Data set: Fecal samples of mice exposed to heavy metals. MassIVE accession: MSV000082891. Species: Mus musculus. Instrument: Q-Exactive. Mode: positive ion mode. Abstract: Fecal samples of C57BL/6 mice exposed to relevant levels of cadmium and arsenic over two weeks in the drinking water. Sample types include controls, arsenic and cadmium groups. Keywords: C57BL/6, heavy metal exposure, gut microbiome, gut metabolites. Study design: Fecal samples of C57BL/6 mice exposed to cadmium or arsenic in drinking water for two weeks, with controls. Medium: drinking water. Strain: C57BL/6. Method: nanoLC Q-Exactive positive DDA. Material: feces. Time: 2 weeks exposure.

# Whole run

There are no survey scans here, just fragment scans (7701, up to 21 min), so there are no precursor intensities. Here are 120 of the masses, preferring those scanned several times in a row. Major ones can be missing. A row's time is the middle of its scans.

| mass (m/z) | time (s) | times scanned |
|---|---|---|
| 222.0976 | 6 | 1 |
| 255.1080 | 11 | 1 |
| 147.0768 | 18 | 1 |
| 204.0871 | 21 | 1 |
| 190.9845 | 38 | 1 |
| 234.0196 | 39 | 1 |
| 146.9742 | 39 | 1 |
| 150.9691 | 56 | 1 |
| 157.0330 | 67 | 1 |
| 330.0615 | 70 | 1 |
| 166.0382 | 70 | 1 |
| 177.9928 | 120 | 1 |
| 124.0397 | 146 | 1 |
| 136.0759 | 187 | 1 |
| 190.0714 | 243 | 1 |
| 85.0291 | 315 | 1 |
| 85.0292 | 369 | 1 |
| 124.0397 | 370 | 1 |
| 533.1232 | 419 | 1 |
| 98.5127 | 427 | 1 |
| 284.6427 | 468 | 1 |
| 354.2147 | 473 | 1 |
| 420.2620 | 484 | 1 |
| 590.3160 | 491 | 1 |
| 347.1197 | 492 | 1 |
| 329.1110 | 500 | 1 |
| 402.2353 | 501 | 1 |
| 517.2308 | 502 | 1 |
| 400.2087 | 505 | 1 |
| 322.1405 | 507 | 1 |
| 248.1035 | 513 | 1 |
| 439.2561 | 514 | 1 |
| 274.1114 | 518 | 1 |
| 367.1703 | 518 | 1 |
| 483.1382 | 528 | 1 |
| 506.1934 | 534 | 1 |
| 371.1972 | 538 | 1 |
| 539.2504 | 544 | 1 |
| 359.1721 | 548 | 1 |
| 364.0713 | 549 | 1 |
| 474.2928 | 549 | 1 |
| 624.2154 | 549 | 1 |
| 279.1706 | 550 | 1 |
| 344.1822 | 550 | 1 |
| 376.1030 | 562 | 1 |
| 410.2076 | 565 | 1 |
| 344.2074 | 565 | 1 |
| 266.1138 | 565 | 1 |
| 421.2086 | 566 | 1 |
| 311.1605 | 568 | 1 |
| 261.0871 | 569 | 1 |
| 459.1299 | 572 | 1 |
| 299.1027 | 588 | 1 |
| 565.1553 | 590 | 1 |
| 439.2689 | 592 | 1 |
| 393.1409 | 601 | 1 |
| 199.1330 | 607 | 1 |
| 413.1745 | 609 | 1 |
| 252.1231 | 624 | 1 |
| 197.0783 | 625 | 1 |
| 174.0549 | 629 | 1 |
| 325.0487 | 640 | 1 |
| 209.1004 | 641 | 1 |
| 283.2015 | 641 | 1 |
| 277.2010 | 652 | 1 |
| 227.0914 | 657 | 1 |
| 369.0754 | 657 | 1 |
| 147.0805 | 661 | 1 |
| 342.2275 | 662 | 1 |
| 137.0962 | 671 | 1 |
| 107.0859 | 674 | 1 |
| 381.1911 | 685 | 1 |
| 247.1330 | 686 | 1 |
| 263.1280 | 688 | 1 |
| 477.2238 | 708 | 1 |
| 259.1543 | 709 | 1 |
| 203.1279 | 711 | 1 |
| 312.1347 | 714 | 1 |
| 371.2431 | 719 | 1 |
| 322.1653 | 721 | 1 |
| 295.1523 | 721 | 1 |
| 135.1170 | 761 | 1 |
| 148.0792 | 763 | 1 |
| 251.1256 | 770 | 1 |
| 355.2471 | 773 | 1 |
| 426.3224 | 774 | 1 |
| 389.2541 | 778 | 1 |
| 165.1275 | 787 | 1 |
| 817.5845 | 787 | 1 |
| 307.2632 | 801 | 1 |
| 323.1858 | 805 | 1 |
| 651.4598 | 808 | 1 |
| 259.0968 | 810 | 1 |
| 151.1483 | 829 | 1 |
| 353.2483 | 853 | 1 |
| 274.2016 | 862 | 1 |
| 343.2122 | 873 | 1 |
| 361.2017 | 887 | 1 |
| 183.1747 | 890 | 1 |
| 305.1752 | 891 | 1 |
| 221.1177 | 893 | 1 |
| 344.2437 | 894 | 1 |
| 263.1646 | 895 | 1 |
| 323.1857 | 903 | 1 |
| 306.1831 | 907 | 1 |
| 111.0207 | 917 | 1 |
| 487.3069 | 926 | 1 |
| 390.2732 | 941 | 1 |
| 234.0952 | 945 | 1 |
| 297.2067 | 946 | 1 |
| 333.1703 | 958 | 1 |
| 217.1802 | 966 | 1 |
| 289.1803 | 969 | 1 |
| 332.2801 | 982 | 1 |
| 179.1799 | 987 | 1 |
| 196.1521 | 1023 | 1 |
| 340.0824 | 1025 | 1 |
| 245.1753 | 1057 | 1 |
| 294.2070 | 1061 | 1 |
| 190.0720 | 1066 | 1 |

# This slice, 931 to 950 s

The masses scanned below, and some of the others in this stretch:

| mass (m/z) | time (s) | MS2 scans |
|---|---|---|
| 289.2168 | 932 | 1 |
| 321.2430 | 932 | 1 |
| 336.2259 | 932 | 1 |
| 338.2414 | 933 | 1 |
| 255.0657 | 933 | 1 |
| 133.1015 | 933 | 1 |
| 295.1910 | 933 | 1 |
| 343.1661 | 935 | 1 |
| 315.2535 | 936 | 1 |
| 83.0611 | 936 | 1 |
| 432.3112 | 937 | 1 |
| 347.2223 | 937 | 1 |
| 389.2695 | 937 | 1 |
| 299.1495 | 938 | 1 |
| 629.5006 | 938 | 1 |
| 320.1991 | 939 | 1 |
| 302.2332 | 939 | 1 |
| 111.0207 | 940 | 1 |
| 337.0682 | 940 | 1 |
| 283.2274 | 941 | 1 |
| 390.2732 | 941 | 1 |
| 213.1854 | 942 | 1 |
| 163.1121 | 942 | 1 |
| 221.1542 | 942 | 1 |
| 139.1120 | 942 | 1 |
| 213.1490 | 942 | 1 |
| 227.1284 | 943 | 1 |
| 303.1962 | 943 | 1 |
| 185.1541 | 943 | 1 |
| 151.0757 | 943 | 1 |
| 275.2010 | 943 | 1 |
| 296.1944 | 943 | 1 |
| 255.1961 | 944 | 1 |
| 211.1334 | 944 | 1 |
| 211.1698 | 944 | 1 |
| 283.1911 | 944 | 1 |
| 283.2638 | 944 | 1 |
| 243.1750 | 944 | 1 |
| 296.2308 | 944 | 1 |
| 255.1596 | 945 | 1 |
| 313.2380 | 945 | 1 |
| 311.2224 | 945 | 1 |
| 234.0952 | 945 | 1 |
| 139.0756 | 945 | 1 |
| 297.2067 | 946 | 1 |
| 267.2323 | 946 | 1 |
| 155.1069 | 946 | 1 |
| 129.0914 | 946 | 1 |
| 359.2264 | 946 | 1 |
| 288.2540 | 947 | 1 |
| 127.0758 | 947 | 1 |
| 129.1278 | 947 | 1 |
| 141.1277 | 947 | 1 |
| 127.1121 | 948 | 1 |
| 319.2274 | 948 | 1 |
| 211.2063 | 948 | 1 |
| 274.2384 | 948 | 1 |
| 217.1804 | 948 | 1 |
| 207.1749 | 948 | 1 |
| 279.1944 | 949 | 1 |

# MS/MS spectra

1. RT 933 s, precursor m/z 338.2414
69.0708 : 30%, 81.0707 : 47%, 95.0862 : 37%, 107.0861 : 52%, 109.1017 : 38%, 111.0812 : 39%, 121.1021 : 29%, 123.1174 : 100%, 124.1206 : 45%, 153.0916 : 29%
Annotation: Small ions: 123.1174 C9H15+, 121.1021 C9H13+, 111.0812 C7H11O+, 109.1017 C8H13+, 107.0861 C8H11+, 95.0862 C7H11+, 81.0707 C6H9+, 69.0708 C5H9+.

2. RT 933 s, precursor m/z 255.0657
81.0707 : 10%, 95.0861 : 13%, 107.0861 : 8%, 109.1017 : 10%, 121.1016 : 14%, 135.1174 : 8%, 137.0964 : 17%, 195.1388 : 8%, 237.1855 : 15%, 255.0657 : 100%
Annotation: Small ions: 81.0707 C6H9+.

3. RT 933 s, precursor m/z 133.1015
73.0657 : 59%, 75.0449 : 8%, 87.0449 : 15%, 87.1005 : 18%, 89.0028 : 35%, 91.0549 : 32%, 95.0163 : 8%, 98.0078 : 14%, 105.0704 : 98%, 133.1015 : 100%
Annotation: The ion is C10H13+. May be an in-source fragment.

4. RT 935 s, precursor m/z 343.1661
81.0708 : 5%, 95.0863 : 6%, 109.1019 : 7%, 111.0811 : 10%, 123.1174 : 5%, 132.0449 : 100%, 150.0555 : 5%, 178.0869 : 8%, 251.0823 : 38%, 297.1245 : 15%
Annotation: [M+H]+ of C19H22N2O4; a weak lead is CCOC(=O)Nc1ccccc1Cc1ccccc1NC(=O)OCC or something close to it. Likely class: Benzene and substituted derivatives.
Peak assignments:
  81.0708 C6H9+
  95.0863 C7H11+
  109.1019 C8H13+
  111.0811 C7H11O+
  123.1174 C9H15+
  132.0449 C8H6NO+
  150.0555 C8H8NO2+
  178.0869 C10H12NO2+
  297.1245 C17H17N2O3+ loss of C2H6O
Possible structures for C19H22N2O4 [M+H]+ (probability):
  CCOC(=O)Nc1ccccc1Cc1ccccc1NC(=O)OCC, p=32%
  CCOC(=O)Nc1ccc(Cc2ccc(NC(=O)OCC)cc2)cc1, p=26%
  CCOC(=O)Nc1ccc(Cc2ccccc2NC(=O)OCC)cc1, p=6%
  other, p=36%

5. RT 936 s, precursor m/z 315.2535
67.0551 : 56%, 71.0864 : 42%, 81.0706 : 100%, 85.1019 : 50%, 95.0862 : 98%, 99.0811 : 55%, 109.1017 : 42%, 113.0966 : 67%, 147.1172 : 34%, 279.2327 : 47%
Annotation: Ion C18H35O4+, likely [M+H]+ of C18H34O4; structure open. Likely class: Fatty Acyls.
Peak assignments:
  67.0551 C5H7+
  71.0864 C5H11+
  81.0706 C6H9+
  85.1019 C6H13+
  95.0862 C7H11+
  99.0811 C6H11O+
  109.1017 C8H13+
  113.0966 C7H13O+
  147.1172 C11H15+
  279.2327 C18H31O2+ loss of 2 H2O

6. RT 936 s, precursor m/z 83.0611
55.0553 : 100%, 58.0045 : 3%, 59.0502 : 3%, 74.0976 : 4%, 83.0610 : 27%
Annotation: Ion C4H7N2+, likely [M+H]+ of C4H6N2; structure open.

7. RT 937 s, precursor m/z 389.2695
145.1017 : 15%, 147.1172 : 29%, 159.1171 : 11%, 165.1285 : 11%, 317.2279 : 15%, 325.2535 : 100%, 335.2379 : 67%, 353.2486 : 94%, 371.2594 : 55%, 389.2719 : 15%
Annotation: Tentatively 3,12-Diketocholanic acid, CC(CCC(=O)O)C1CCC2C3CCC4CC(=O)CCC4(C)C3CC(=O)C12C (C24H36O4, [M+H]+). Likely class: Steroids and steroid derivatives.
Peak assignments:
  145.1017 C11H13+
  147.1172 C11H15+
  159.1171 C12H15+
  165.1285 C11H17O+
  317.2279 C24H29+
  325.2535 C23H33O+ loss of CH2O2 + H2O
  335.2379 C24H31O+ loss of 3 H2O
  353.2486 C24H33O2+ loss of 2 H2O
  371.2594 C24H35O3+ loss of H2O
  389.2719 C24H37O4+ precursor
Possible structures for C24H36O4 [M+H]+ (probability):
  3,12-Diketocholanic acid, CC(CCC(=O)O)C1CCC2C3CCC4CC(=O)CCC4(C)C3CC(=O)C12C, p=62%
  3,7-Diketocholanic acid, CC(CCC(=O)O)C1CCC2C3C(=O)CC4CC(=O)CCC4(C)C3CCC12C, p=4%
  other, p=34%

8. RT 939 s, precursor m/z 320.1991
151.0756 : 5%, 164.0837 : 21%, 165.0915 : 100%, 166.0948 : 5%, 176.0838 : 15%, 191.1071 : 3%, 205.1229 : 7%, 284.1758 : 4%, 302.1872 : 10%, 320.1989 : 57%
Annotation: Candidate ion formulas, none certain: C15H31NO4P+, score 0.56; C17H26N3O3+, score 0.41. The first would be C15H30NO4P as [M+H]+.

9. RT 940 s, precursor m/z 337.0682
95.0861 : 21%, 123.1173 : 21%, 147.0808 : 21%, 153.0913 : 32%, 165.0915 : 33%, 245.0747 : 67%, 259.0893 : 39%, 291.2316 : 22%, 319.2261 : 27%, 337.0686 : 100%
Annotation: Small ions: 123.1173 C9H15+, 95.0861 C7H11+.

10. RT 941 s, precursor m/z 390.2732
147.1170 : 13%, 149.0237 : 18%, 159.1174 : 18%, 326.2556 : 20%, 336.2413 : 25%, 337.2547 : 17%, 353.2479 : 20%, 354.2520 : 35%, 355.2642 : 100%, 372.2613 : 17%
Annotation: The ion is C24H37O4+. The selected precursor is its M+1 isotope peak.

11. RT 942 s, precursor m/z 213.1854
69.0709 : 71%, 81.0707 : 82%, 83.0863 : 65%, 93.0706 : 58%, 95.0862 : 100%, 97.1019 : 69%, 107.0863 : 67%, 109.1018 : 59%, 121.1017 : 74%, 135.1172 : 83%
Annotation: Ion C13H25O2+, likely [M+H]+ of C13H24O2; structure open.
Peak assignments:
  69.0709 C5H9+
  81.0707 C6H9+
  83.0863 C6H11+
  93.0706 C7H9+
  95.0862 C7H11+
  97.1019 C7H13+
  107.0863 C8H11+
  109.1018 C8H13+
  135.1172 C10H15+

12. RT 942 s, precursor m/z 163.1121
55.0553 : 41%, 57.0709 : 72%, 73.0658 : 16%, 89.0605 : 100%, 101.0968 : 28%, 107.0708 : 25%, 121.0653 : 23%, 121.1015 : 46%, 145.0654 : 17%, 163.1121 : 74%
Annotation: The ion is C11H15O+.
Peak assignments:
  55.0553 C4H7+
  57.0709 C4H9+
  73.0658 C4H9O+ loss of C7H6
  121.0653 C8H9O+ loss of C3H6
  121.1015 C9H13+ loss of C2H2O
  163.1121 C11H15O+ precursor

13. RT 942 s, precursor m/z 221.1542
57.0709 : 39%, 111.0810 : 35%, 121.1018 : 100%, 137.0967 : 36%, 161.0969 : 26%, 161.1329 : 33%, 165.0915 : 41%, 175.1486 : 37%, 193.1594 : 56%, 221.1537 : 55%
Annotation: Ion C14H21O2+, likely [M+H]+ of C14H20O2; structure open.
Peak assignments:
  57.0709 C4H9+
  111.0810 C7H11O+
  121.1018 C9H13+
  137.0967 C9H13O+ loss of C5H8O
  161.0969 C11H13O+ loss of C3H8O
  161.1329 C12H17+ loss of C2H4O2
  165.0915 C10H13O2+ loss of C4H8
  175.1486 C13H19+ loss of CH2O2
  193.1594 C13H21O+ loss of CO
  221.1537 C14H21O2+ precursor
Possible structures for C14H20O2 [M+H]+ (probability):
  2,6-Di-tert-butyl-1,4-benzoquinone, CC(C)(C)C1=CC(=O)C=C(C(C)(C)C)C1=O, p=28%
  3,5-Di-tert-butyl-o-benzoquinone, CC(C)(C)C1=CC(=O)C(=O)C(C(C)(C)C)=C1, p=7%
  CC(C)(C)C1=CC(=O)C(C(C)(C)C)=CC1=O, p=5%
  other, p=60%

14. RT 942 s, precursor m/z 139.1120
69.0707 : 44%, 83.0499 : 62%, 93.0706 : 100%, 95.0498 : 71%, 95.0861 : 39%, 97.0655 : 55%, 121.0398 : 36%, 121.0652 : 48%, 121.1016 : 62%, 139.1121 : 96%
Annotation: The ion is C9H15O+.
Peak assignments:
  69.0707 C5H9+ loss of C4H6O
  83.0499 C5H7O+ loss of C4H8
  93.0706 C7H9+ loss of C2H6O
  95.0498 C6H7O+ loss of C3H8
  95.0861 C7H11+ loss of C2H4O
  97.0655 C6H9O+ loss of C3H6
  121.1016 C9H13+ loss of H2O
  139.1121 C9H15O+ precursor

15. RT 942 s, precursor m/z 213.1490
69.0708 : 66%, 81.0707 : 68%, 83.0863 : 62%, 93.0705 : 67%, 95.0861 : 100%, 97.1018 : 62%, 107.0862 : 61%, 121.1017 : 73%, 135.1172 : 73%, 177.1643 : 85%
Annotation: The ion is C12H21O3+.
Peak assignments:
  69.0708 C5H9+
  81.0707 C6H9+
  83.0863 C6H11+
  93.0705 C7H9+
  95.0861 C7H11+
  97.1018 C7H13+
  107.0862 C8H11+
  121.1017 C9H13+ loss of C3H8O3
  135.1172 C10H15+ loss of C2H6O3

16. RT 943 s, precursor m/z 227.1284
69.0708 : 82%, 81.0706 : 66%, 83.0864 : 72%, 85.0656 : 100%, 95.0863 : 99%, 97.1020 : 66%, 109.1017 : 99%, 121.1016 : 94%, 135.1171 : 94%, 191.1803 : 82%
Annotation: Ion C12H19O4+, likely [M+H]+ of C12H18O4; structure open.
Peak assignments:
  69.0708 C5H9+
  81.0706 C6H9+
  83.0864 C6H11+
  85.0656 C5H9O+
  95.0863 C7H11+
  97.1020 C7H13+
  109.1017 C8H13+
  121.1016 C9H13+
  135.1171 C10H15+ loss of C2H4O4

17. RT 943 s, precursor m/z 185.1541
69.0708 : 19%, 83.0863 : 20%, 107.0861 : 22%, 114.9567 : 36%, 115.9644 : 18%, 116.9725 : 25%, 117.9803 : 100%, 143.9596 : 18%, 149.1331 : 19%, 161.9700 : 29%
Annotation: Ion C11H21O2+, likely [M+H]+ of C11H20O2; structure open. Some main peaks are unassigned, so the spectrum may be mixed.

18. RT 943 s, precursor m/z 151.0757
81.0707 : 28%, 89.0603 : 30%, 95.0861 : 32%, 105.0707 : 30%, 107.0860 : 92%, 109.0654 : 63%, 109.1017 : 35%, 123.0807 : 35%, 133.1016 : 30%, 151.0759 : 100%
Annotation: The ion is C9H11O2+.
Peak assignments:
  81.0707 C6H9+ loss of C3H2O2
  95.0861 C7H11+ loss of C2O2
  105.0707 C8H9+ loss of CH2O2
  107.0860 C8H11+ loss of CO2
  109.0654 C7H9O+ loss of C2H2O
  123.0807 C8H11O+ loss of CO
  151.0759 C9H11O2+ precursor

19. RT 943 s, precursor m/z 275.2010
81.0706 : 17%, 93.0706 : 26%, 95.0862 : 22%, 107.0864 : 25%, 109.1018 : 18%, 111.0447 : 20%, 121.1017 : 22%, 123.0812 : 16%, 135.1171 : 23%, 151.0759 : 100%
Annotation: The ion is C18H27O2+.
Peak assignments:
  81.0706 C6H9+
  93.0706 C7H9+
  95.0862 C7H11+
  107.0864 C8H11+
  109.1018 C8H13+
  111.0447 C6H7O2+
  121.1017 C9H13+
  123.0812 C8H11O+
  135.1171 C10H15+
  151.0759 C9H11O2+

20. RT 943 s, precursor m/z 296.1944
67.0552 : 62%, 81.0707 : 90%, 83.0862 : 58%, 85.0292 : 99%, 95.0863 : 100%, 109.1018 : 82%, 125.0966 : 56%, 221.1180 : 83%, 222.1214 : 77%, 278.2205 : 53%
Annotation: Best ion formula, uncertain: C17H27O4+. The selected precursor is its M+1 isotope peak.

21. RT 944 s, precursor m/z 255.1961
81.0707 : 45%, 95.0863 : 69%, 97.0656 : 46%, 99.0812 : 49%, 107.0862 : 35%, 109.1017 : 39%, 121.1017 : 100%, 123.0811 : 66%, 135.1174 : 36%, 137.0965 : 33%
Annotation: Level 3: related to the [M+H-H2O]+ ion of 8-hydroxy-8-(3-octyloxiran-2-yl)octanoic acid, CCCCCCCCC1OC1C(O)CCCCCCC(=O)O, with -C3H6 (-42.0470 Da). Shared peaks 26, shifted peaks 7. That gives C15H27O3+. The scaffold is a hypothesis.
Peak assignments:
  81.0707 C6H9+
  95.0863 C7H11+
  97.0656 C6H9O+
  99.0812 C6H11O+
  107.0862 C8H11+
  109.1017 C8H13+
  121.1017 C9H13+
  123.0811 C8H11O+
  135.1174 C10H15+
  137.0965 C9H13O+

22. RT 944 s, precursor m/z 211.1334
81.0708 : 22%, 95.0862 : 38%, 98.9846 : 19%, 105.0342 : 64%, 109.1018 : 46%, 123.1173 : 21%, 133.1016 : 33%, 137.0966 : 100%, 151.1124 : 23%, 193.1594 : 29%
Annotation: The ion is C12H19O3+.
Peak assignments:
  81.0708 C6H9+
  95.0862 C7H11+
  105.0342 C7H5O+
  109.1018 C8H13+
  123.1173 C9H15+ loss of C3H4O3
  133.1016 C10H13+ loss of C2H6O3
  137.0966 C9H13O+ loss of C3H6O2
  151.1124 C10H15O+ loss of C2H4O2

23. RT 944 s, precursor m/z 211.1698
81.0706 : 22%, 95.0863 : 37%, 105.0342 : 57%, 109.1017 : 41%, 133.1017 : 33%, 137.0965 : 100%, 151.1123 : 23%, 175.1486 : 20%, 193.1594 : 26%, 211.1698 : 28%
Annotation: Ion C13H23O2+, likely [M+H]+ of C13H22O2; structure open.
Peak assignments:
  81.0706 C6H9+
  95.0863 C7H11+
  109.1017 C8H13+
  133.1017 C10H13+
  137.0965 C9H13O+ loss of C4H10O
  151.1123 C10H15O+ loss of C3H8O
  175.1486 C13H19+ loss of 2 H2O
  193.1594 C13H21O+ loss of H2O
  211.1698 C13H23O2+ precursor

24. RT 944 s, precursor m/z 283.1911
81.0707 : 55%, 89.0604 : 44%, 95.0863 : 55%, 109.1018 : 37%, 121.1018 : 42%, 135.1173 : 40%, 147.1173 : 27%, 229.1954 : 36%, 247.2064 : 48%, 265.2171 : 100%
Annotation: Ion C16H27O4+, likely [M+H]+ of C16H26O4; structure open.
Peak assignments:
  81.0707 C6H9+
  95.0863 C7H11+
  109.1018 C8H13+
  121.1018 C9H13+
  135.1173 C10H15+
  147.1173 C11H15+

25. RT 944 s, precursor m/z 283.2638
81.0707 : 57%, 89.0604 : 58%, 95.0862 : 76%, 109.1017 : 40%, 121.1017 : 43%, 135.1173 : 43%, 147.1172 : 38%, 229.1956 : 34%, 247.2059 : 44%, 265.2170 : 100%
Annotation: Ion C18H35O2+, likely [M+H]+ of C18H34O2; structure open.
Peak assignments:
  81.0707 C6H9+
  95.0862 C7H11+
  109.1017 C8H13+
  121.1017 C9H13+
  135.1173 C10H15+
  147.1172 C11H15+

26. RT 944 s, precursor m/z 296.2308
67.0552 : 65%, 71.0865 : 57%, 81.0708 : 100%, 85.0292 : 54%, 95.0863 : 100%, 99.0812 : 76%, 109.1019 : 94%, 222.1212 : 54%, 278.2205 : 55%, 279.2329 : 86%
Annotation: Best ion formula, uncertain: C18H31O3+. The selected precursor is its M+1 isotope peak.

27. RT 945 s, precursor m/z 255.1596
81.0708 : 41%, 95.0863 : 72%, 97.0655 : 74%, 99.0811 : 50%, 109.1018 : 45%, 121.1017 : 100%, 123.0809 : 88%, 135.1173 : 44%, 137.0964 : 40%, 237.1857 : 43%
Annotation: The ion is C14H23O4+.
Peak assignments:
  81.0708 C6H9+
  95.0863 C7H11+
  97.0655 C6H9O+
  99.0811 C6H11O+
  109.1018 C8H13+
  121.1017 C9H13+
  123.0809 C8H11O+
  135.1173 C10H15+
  137.0964 C9H13O+

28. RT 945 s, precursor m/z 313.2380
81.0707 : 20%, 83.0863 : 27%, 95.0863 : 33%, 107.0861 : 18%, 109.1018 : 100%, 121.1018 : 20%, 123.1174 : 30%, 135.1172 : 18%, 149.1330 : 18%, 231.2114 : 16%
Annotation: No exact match. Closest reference: FA 16:1 ([M+H]+ 255.2319), shifted by +58.0055 (+C2H2O2). (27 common, 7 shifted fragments) Likely C18H32O4, observed as [M+H]+. The scaffold is a hypothesis.
Peak assignments:
  81.0707 C6H9+
  83.0863 C6H11+
  95.0863 C7H11+
  107.0861 C8H11+
  109.1018 C8H13+
  121.1018 C9H13+
  123.1174 C9H15+
  135.1172 C10H15+
  149.1330 C11H17+

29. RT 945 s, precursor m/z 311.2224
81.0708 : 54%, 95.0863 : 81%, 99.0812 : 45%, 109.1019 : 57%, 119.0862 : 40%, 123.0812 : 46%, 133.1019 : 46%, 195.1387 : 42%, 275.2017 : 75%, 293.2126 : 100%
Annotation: The ion is C18H31O4+. Likely class: Fatty Acyls.
Peak assignments:
  81.0708 C6H9+
  95.0863 C7H11+
  99.0812 C6H11O+
  109.1019 C8H13+
  119.0862 C9H11+
  123.0812 C8H11O+
  133.1019 C10H13+
  195.1387 C12H19O2+
  275.2017 C18H27O2+ loss of 2 H2O
  293.2126 C18H29O3+ loss of H2O

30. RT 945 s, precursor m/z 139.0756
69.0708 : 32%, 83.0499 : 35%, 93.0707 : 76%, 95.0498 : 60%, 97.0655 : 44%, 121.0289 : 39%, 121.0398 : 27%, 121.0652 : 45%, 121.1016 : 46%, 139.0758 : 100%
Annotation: Ion C8H11O2+, likely [M+H]+ of C8H10O2; structure open.
Peak assignments:
  69.0708 C5H9+ loss of C3H2O2
  83.0499 C5H7O+ loss of C3H4O
  93.0707 C7H9+ loss of CH2O2
  95.0498 C6H7O+ loss of C2H4O
  97.0655 C6H9O+ loss of C2H2O
  121.0652 C8H9O+ loss of H2O
  139.0758 C8H11O2+ precursor

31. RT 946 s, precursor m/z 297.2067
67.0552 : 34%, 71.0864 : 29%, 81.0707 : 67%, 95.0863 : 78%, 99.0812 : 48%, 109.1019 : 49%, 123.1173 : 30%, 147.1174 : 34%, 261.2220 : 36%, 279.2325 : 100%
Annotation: Best ion formula, uncertain: C17H29O4+.
Peak assignments:
  67.0552 C5H7+
  71.0864 C5H11+
  81.0707 C6H9+
  95.0863 C7H11+
  99.0812 C6H11O+
  109.1019 C8H13+
  123.1173 C9H15+
  147.1174 C11H15+

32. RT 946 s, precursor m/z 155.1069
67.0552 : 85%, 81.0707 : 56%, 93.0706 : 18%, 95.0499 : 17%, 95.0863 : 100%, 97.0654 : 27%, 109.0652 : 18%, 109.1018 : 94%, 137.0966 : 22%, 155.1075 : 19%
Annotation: Ion C9H15O2+, likely [M+H]+ of C9H14O2; structure open.
Peak assignments:
  67.0552 C5H7+ loss of C4H8O2
  81.0707 C6H9+ loss of C3H6O2
  93.0706 C7H9+ loss of C2H6O2
  95.0499 C6H7O+ loss of C3H8O
  95.0863 C7H11+ loss of C2H4O2
  97.0654 C6H9O+ loss of C3H6O
  109.0652 C7H9O+ loss of C2H6O
  109.1018 C8H13+ loss of CH2O2
  137.0966 C9H13O+ loss of H2O
  155.1075 C9H15O2+ precursor
Possible structures for C9H14O2 [M+H]+ (probability):
  5-pent-1-enyloxolan-2-one, CCCC=CC1CCC(=O)O1, p=21%
  other, p=79%

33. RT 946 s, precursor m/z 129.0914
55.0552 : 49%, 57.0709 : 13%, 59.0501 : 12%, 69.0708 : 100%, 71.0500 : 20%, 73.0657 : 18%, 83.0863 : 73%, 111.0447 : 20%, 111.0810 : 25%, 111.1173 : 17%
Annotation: Ion C7H13O2+, likely [M+H]+ of C7H12O2; structure open.
Peak assignments:
  55.0552 C4H7+ loss of C3H6O2
  57.0709 C4H9+ loss of C3H4O2
  59.0501 C3H7O+ loss of C4H6O
  69.0708 C5H9+ loss of C2H4O2
  71.0500 C4H7O+ loss of C3H6O
  73.0657 C4H9O+ loss of C3H4O
  83.0863 C6H11+ loss of CH2O2
  111.0810 C7H11O+ loss of H2O

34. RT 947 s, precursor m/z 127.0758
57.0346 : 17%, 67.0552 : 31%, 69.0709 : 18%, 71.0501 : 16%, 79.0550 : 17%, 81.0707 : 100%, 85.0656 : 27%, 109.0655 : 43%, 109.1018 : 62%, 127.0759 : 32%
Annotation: Ion C7H11O2+, likely [M+H]+ of C7H10O2; structure open.
Peak assignments:
  57.0346 C3H5O+ loss of C4H6O
  67.0552 C5H7+ loss of C2H4O2
  69.0709 C5H9+ loss of C2H2O2
  71.0501 C4H7O+ loss of C3H4O
  79.0550 C6H7+ loss of CH4O2
  81.0707 C6H9+ loss of CH2O2
  85.0656 C5H9O+ loss of C2H2O
  109.0655 C7H9O+ loss of H2O
  127.0759 C7H11O2+ precursor

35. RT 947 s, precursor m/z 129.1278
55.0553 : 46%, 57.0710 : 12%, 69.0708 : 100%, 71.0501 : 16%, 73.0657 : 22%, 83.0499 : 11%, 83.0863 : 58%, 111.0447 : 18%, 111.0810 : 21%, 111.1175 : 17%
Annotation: The ion is C8H17O+.
Peak assignments:
  55.0553 C4H7+ loss of C4H10O
  57.0710 C4H9+ loss of C4H8O
  69.0708 C5H9+ loss of C3H8O
  71.0501 C4H7O+ loss of C4H10
  73.0657 C4H9O+ loss of C4H8
  83.0863 C6H11+ loss of C2H6O
  111.1175 C8H15+ loss of H2O

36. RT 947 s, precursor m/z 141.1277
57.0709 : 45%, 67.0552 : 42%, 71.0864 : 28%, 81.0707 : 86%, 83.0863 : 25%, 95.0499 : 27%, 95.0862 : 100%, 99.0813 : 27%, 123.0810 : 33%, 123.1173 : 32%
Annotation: Ion C9H17O+, likely [M+H]+ of C9H16O; structure open.
Peak assignments:
  57.0709 C4H9+ loss of C5H8O
  67.0552 C5H7+ loss of C4H10O
  71.0864 C5H11+ loss of C4H6O
  81.0707 C6H9+ loss of C3H8O
  83.0863 C6H11+ loss of C3H6O
  95.0862 C7H11+ loss of C2H6O
  99.0813 C6H11O+ loss of C3H6
  123.1173 C9H15+ loss of H2O

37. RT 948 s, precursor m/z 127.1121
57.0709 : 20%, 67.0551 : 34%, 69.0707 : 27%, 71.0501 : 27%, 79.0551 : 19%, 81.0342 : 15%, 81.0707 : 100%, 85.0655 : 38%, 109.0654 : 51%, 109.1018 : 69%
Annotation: Ion C8H15O+, likely [M+H]+ of C8H14O; structure open.
Peak assignments:
  57.0709 C4H9+ loss of C4H6O
  67.0551 C5H7+ loss of C3H8O
  69.0707 C5H9+ loss of C3H6O
  71.0501 C4H7O+ loss of C4H8
  79.0551 C6H7+
  81.0707 C6H9+ loss of C2H6O
  85.0655 C5H9O+ loss of C3H6
  109.1018 C8H13+ loss of H2O

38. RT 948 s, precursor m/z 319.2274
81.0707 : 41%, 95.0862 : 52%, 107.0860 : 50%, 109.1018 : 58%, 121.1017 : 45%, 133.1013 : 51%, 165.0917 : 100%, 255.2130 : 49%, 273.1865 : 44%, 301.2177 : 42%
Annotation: Ion C20H31O3+, likely [M+H]+ of C20H30O3; structure open.
Peak assignments:
  81.0707 C6H9+
  95.0862 C7H11+
  107.0860 C8H11+
  109.1018 C8H13+
  121.1017 C9H13+
  133.1013 C10H13+
  165.0917 C10H13O2+
  255.2130 C19H27+ loss of CH2O2 + H2O
  273.1865 C18H25O2+ loss of C2H6O
  301.2177 C20H29O2+ loss of H2O
Possible structures for C20H30O3 [M+H]+ (probability):
  Steviol, C=C1CC23CCC4C(C)(C(=O)O)CCCC4(C)C2CCC1(O)C3, p=11%
  other, p=89%

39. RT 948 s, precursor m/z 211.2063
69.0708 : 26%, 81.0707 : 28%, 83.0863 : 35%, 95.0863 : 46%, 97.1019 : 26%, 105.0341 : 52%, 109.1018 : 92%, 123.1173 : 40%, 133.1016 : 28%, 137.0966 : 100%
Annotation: Ion C14H27O+, likely [M+H]+ of C14H26O; structure open.
Peak assignments:
  69.0708 C5H9+
  81.0707 C6H9+
  83.0863 C6H11+
  95.0863 C7H11+
  97.1019 C7H13+
  109.1018 C8H13+
  123.1173 C9H15+ loss of C5H12O

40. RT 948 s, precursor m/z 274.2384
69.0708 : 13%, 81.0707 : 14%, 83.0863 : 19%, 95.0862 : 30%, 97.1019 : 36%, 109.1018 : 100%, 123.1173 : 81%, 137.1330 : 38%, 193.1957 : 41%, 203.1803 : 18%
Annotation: Ion C15H32NO3+, likely [M+NH4]+ of C15H28O3; structure open.
Peak assignments:
  69.0708 C5H9+
  81.0707 C6H9+
  83.0863 C6H11+
  95.0862 C7H11+
  97.1019 C7H13+
  109.1018 C8H13+
  123.1173 C9H15+
  137.1330 C10H17+
  193.1957 C14H25+
  203.1803 C15H23+

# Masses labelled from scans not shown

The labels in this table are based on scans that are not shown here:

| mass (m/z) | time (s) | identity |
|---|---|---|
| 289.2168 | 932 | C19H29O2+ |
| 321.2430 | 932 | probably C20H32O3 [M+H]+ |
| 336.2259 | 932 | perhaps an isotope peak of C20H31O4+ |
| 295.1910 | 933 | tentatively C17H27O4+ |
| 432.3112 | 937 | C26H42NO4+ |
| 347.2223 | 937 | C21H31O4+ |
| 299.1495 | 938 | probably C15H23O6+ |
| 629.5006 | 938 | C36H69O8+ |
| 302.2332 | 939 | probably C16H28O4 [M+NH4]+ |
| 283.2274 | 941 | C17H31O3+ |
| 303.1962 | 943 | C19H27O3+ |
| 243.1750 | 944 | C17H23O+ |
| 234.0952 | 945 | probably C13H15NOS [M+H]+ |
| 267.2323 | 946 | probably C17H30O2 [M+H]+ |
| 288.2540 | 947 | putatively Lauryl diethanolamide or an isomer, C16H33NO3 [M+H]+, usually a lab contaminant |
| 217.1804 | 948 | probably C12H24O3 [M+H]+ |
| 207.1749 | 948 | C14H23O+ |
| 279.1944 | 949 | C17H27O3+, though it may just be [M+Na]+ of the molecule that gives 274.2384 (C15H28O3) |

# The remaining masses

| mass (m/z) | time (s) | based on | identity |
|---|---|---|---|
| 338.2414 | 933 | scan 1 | unknown |
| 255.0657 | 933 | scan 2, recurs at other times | unknown (perhaps background, or a peak's tail) |
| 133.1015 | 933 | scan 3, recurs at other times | probably C10H13+ (perhaps background, or a peak's tail) |
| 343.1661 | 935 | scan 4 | tentatively CCOC(=O)Nc1ccccc1Cc1ccccc1NC(=O)OCC or an isomer, C19H22N2O4 [M+H]+, usually a lab contaminant |
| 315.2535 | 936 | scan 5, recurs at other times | probably C18H34O4 [M+H]+ (perhaps background, or a peak's tail) |
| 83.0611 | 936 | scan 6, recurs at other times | probably C4H6N2 [M+H]+ (perhaps background, or a peak's tail) |
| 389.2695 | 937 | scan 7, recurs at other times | tentatively 3,12-Diketocholanic acid, C24H36O4 [M+H]+ (perhaps background, or a peak's tail) |
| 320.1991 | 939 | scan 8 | unknown |
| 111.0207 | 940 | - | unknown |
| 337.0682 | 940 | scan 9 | unknown |
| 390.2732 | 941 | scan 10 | perhaps an isotope peak of C24H37O4+ |
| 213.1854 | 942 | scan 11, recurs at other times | probably C13H24O2 [M+H]+ (perhaps background, or a peak's tail) |
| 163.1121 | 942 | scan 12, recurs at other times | C11H15O+ (perhaps background, or a peak's tail) |
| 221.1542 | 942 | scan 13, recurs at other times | probably C14H20O2 [M+H]+ (perhaps background, or a peak's tail) |
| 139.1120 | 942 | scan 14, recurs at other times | C9H15O+ (perhaps background, or a peak's tail) |
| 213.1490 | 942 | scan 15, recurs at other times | C12H21O3+ (perhaps background, or a peak's tail) |
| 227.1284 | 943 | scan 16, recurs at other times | probably C12H18O4 [M+H]+ (perhaps background, or a peak's tail) |
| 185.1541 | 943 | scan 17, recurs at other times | probably C11H20O2 [M+H]+ (the spectrum may be mixed) (perhaps background, or a peak's tail) |
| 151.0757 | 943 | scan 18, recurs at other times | C9H11O2+ (perhaps background, or a peak's tail) |
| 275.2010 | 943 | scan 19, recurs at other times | C18H27O2+ (perhaps background, or a peak's tail) |
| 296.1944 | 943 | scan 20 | perhaps an isotope peak of C17H27O4+ |
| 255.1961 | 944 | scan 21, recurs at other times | C15H27O3+ (perhaps background, or a peak's tail) |
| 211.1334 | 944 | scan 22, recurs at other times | C12H19O3+ (perhaps background, or a peak's tail) |
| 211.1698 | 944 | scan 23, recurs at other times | probably C13H22O2 [M+H]+ (perhaps background, or a peak's tail) |
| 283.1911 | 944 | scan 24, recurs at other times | probably C16H26O4 [M+H]+ (perhaps background, or a peak's tail) |
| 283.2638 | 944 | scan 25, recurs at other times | probably C18H34O2 [M+H]+ (perhaps background, or a peak's tail) |
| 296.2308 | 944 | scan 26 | perhaps an isotope peak of C18H31O3+ |
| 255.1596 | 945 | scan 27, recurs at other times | C14H23O4+ (perhaps background, or a peak's tail) |
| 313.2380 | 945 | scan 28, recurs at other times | probably C18H32O4 [M+H]+ (perhaps background, or a peak's tail) |
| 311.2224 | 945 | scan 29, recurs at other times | C18H31O4+ (perhaps background, or a peak's tail) |
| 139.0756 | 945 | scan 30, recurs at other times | probably C8H10O2 [M+H]+ (perhaps background, or a peak's tail) |
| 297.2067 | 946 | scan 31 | tentatively C17H29O4+ |
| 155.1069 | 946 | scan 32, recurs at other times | probably C9H14O2 [M+H]+ (perhaps background, or a peak's tail) |
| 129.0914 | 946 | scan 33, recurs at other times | probably C7H12O2 [M+H]+ (perhaps background, or a peak's tail) |
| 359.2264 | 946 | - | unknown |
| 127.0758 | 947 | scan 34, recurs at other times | probably C7H10O2 [M+H]+ (perhaps background, or a peak's tail) |
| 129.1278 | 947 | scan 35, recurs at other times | C8H17O+ (perhaps background, or a peak's tail) |
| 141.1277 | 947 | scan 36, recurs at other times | probably C9H16O [M+H]+ (perhaps background, or a peak's tail) |
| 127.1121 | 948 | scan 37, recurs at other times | probably C8H14O [M+H]+ (perhaps background, or a peak's tail) |
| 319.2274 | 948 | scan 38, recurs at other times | probably C20H30O3 [M+H]+ (perhaps background, or a peak's tail) |
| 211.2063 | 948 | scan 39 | probably C14H26O [M+H]+ |
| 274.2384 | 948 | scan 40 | probably C15H28O3 [M+NH4]+ |